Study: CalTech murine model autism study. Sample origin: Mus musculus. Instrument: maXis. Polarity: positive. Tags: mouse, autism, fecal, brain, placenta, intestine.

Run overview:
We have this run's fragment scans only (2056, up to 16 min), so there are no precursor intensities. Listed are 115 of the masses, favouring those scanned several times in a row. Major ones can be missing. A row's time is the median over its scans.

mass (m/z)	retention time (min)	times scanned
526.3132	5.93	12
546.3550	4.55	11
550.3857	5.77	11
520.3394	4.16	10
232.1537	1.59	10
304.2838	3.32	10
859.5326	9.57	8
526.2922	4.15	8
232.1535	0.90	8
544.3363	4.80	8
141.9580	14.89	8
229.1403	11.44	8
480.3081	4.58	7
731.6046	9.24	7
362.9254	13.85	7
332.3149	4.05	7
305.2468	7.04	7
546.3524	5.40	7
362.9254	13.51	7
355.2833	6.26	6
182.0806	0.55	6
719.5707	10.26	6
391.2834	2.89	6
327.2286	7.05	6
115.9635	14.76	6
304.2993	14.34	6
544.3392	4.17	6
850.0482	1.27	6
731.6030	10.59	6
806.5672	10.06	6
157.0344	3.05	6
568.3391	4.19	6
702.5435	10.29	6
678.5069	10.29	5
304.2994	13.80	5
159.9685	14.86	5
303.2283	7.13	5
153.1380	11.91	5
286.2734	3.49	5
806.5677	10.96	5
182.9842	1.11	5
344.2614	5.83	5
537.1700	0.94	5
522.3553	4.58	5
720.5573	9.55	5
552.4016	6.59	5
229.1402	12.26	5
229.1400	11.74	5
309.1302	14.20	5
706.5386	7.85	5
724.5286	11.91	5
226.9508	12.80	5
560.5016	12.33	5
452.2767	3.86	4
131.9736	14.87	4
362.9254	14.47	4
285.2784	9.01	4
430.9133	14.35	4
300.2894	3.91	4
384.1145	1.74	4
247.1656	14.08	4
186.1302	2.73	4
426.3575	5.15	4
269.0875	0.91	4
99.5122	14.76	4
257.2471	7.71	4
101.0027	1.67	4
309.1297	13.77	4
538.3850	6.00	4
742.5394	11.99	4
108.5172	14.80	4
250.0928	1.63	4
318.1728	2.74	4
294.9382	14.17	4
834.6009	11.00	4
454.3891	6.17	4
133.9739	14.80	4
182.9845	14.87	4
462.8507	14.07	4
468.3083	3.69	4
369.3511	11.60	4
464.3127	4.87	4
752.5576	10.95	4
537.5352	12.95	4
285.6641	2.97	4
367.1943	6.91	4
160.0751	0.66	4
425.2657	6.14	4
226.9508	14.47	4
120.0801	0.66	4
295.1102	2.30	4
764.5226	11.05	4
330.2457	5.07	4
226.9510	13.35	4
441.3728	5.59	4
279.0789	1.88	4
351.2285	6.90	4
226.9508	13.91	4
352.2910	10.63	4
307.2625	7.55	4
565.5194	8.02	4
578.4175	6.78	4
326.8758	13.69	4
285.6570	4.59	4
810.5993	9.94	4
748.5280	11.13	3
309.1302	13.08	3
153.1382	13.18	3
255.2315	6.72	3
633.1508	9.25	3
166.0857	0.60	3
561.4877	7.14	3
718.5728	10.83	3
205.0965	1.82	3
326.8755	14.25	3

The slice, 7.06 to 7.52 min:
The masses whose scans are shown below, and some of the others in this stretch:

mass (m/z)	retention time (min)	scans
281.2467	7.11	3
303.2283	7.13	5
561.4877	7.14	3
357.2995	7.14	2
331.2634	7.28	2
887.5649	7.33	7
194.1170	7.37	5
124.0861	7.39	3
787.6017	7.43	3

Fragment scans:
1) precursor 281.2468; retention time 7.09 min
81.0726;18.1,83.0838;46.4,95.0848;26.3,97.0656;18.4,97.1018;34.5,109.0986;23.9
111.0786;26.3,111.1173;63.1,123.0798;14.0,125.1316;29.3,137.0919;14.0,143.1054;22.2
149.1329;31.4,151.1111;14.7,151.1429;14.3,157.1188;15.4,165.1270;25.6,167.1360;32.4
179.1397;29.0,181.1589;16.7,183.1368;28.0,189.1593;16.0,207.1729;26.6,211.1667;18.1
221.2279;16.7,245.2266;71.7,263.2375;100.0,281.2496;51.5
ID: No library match. No confident formula. Low-mass fragments fit 165.1270 C11H17O+, 125.1316 C9H17+, 95.0848 C7H11+.

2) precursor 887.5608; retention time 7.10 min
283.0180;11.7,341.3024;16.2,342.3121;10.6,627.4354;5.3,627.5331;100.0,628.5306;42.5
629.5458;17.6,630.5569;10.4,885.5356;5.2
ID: C47H84O13P+; most likely C47H83O13P as [M+H]+. No structure assigned. Confidence 0.94. Class: Glycerophospholipids.
Assigned peaks:
- 341.3024 = C21H41O3+
- 627.4354 = C35H64O7P+
- 627.5331 = C41H71O4+
- 629.5458 = C41H73O4+
- 630.5569 = C41H74O4+•

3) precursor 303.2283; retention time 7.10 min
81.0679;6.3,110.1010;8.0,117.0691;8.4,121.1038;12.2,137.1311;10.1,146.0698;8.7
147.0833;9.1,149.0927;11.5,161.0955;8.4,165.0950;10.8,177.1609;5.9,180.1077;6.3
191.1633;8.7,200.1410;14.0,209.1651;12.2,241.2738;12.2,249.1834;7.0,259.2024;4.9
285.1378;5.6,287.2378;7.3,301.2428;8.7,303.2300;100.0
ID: Ion formula probably C18H32NaO2+. This scan alone may not settle the call.

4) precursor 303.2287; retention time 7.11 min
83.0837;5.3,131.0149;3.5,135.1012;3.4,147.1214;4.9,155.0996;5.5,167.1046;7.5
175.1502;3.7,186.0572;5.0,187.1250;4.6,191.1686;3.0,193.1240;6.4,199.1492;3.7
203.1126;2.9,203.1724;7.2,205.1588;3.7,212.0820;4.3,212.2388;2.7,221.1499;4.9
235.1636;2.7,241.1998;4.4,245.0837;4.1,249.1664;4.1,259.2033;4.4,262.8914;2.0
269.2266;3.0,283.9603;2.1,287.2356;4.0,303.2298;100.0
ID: Ion formula probably C18H32NaO2+. This scan alone may not settle the call.

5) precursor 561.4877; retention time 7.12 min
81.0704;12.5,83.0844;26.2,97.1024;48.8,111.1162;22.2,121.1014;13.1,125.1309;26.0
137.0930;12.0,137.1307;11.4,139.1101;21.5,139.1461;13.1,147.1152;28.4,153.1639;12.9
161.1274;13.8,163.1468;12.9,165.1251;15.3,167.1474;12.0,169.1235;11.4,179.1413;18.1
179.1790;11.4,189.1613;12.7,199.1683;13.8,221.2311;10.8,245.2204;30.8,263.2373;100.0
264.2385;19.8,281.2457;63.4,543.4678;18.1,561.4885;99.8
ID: The ion is C36H65O4+. Confidence 1.00.
Assigned peaks:
- 81.0704 = C6H9+
- 83.0844 = C6H11+
- 111.1162 = C8H15+
- 121.1014 = C9H13+
- 125.1309 = C9H17+
- 139.1101 = C9H15O+
- 147.1152 = C11H15+
- 153.1639 = C11H21+
- 163.1468 = C12H19+
- 179.1413 = C12H19O+
- 179.1790 = C13H23+
- 199.1683 = C12H23O2+
- 263.2373 = C18H31O+
- 281.2457 = C18H33O2+
- 561.4885 = precursor

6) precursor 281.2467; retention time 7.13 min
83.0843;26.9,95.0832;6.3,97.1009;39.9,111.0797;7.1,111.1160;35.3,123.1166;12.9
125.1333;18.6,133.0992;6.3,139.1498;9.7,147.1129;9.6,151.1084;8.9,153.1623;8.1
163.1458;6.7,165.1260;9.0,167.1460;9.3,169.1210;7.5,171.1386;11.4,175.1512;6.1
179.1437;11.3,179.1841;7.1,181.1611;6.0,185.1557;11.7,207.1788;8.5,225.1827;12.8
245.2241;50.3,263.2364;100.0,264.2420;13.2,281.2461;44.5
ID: The ion is C18H33O2+. Confidence 1.00.
Assigned peaks:
- 83.0843 = C6H11+
- 97.1009 = C7H13+
- 111.0797 = C7H11O+
- 111.1160 = C8H15+
- 123.1166 = C9H15+
- 153.1623 = C11H21+
- 165.1260 = C11H17O+
- 169.1210 = C10H17O2+
- 225.1827 = C14H25O2+ loss of C4H8
- 245.2241 = C18H29+ loss of 2 H2O
- 263.2364 = C18H31O+ loss of H2O
- 281.2461 = precursor

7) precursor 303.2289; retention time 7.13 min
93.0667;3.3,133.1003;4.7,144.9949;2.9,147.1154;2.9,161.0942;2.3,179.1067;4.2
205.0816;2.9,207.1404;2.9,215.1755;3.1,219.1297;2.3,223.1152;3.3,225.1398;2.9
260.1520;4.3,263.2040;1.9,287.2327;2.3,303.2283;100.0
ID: Ion formula probably C18H32NaO2+.

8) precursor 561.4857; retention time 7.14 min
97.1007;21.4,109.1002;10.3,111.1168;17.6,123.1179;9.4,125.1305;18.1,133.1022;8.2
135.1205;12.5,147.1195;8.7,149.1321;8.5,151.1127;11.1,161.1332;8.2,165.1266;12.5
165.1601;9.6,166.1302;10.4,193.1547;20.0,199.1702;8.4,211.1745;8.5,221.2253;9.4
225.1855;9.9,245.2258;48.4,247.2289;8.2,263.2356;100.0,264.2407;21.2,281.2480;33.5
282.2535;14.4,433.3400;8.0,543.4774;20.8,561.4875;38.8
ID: The ion is C36H65O4+. Confidence 1.00. Class: Fatty Acyls.
Assigned peaks:
- 97.1007 = C7H13+
- 109.1002 = C8H13+
- 111.1168 = C8H15+
- 149.1321 = C11H17+
- 165.1266 = C11H17O+
- 221.2253 = C16H29+
- 245.2258 = C18H29+
- 263.2356 = C18H31O+
- 281.2480 = C18H33O2+
- 543.4774 = C36H63O3+ loss of H2O
- 561.4875 = precursor

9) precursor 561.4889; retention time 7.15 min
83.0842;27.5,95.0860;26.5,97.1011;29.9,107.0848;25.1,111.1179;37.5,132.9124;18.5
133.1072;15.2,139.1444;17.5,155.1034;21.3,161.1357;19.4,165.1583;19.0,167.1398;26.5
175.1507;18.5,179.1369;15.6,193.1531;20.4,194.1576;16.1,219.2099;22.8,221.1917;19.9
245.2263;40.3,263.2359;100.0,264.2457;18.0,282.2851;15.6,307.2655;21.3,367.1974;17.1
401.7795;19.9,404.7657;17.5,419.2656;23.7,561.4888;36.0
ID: Ion formula probably C36H65O4+. Some main peaks are unassigned, so the spectrum may be mixed.

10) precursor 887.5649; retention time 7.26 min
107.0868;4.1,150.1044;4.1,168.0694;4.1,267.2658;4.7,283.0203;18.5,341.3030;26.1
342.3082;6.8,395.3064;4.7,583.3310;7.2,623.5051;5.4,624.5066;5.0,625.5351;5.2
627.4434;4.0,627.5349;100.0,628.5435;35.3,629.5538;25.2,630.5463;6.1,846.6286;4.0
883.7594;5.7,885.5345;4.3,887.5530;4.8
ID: C47H84O13P+; most likely C47H83O13P as [M+H]+. No structure assigned. Confidence 0.83. Class: Glycerophospholipids.
Assigned peaks:
- 267.2658 = C18H35O+
- 283.0203 = C8H12O9P+
- 341.3030 = C21H41O3+
- 623.5051 = C34H71O9+
- 627.4434 = C35H63O9+
- 627.5349 = C41H71O4+
- 628.5435 = C41H72O4+•
- 887.5530 = precursor

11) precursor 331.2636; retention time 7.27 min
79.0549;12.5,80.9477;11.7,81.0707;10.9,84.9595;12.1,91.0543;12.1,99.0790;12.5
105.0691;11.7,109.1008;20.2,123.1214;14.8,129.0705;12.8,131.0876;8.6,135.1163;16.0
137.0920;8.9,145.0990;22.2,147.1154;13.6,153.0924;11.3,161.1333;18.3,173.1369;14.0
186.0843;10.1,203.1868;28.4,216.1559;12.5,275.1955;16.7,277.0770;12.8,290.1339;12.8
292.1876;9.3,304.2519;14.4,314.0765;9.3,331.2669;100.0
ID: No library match. No confident formula. Neutral losses: HCN to 304.2519. Low-mass fragments fit 147.1154 C11H15+, 135.1163 C10H15+, 109.1008 C8H13+, 105.0691 C8H9+, 91.0543 C7H7+.

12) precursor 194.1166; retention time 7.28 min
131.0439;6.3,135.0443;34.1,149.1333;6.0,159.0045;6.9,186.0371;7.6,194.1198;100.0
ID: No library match. Formula candidates: C11H16NO2+ 0.17.

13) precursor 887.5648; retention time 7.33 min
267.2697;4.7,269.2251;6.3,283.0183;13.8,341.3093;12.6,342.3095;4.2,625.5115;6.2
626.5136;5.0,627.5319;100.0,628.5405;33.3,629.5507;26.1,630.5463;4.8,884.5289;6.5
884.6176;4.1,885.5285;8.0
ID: A weak lead: PI 38:4, C47H83O13P, [M+H]+. Confidence 0.59.
Assigned peaks:
- 269.2251 = C20H29+
- 283.0183 = C8H12O9P+
- 627.5319 = C41H71O4+
- 628.5405 = C41H72O4+•
- 629.5507 = C41H73O4+

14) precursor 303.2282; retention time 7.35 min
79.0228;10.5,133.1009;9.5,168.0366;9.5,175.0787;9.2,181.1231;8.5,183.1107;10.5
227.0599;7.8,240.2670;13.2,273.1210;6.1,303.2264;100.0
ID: The ion is C18H32NaO2+. Another ion of the same compound would help confirm this.

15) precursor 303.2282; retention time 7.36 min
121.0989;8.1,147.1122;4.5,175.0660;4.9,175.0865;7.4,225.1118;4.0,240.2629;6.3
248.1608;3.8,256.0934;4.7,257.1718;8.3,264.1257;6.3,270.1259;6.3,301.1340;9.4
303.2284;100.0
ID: The ion is C18H32NaO2+. Another ion of the same compound would help confirm this.

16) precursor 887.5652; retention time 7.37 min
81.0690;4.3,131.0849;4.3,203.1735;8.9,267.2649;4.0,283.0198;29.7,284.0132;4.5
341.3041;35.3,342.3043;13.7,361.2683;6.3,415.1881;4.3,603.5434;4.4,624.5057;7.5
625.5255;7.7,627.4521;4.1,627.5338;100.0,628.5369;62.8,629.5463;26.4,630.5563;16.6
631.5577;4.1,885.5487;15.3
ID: Probably PI 38:4, C47H83O13P, as [M+H]+. This scan alone may not settle the call. Confidence 0.76.
Assigned peaks:
- 81.0690 = C6H9+
- 131.0849 = C10H11+
- 283.0198 = C8H12O9P+
- 341.3041 = C21H41O3+
- 625.5255 = C38H74O4P+
- 627.5338 = C41H71O4+
- 628.5369 = C41H72O4+•
- 629.5463 = C41H73O4+
- 630.5563 = C41H74O4+•

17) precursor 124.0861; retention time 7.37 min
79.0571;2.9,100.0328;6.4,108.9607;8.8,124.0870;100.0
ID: Ion formula probably C6H10N3+. This scan alone may not settle the call.

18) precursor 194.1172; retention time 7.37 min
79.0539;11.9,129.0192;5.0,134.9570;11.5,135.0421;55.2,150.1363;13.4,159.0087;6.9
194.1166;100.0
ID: Ion formula probably C11H16NO2+.

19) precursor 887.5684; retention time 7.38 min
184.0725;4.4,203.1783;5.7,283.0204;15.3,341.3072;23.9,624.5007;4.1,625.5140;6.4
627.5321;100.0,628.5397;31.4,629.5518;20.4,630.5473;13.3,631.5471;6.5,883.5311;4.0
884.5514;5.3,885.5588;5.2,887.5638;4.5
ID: A weak lead: PI 38:4, C47H83O13P, [M+H]+. Confidence 0.59.
Assigned peaks:
- 203.1783 = C15H23+
- 283.0204 = C8H12O9P+
- 627.5321 = C41H71O4+
- 628.5397 = C41H72O4+•
- 631.5471 = C37H75O7+

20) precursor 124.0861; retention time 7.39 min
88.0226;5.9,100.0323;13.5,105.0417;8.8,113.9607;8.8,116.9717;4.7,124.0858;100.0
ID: Ion formula probably C6H10N3+. This scan alone may not settle the call.

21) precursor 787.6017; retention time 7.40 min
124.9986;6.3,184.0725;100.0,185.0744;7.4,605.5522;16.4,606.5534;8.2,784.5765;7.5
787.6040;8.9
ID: The ion is C44H85NO8P+. What was isolated is the M+1 isotope of that ion. Confidence 0.96.

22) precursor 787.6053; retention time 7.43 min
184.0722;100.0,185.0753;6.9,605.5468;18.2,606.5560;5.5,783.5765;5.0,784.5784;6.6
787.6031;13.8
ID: The ion is C44H85NO8P+. What was isolated is the M+1 isotope of that ion. Confidence 0.94.

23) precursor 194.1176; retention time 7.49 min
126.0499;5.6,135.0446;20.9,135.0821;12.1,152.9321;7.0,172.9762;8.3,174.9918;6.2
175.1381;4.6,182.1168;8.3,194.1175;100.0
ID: Ion formula probably C11H16NO2+.

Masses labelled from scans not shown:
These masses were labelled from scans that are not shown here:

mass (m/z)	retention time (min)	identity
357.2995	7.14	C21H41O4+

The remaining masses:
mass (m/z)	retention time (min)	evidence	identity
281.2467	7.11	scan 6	C18H33O2+
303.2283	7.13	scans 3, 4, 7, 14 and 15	tentatively C18H32NaO2+
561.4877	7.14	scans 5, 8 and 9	C36H65O4+
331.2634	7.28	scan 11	unassigned
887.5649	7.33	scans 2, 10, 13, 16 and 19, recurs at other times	likely PI 38:4, C47H83O13P [M+H]+ (perhaps background, or a peak's tail)
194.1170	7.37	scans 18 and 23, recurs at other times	tentatively C11H16NO2+ (perhaps background, or a peak's tail)
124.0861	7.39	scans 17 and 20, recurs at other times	tentatively C6H10N3+ (perhaps background, or a peak's tail)
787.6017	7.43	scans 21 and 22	perhaps an isotope peak of C44H85NO8P+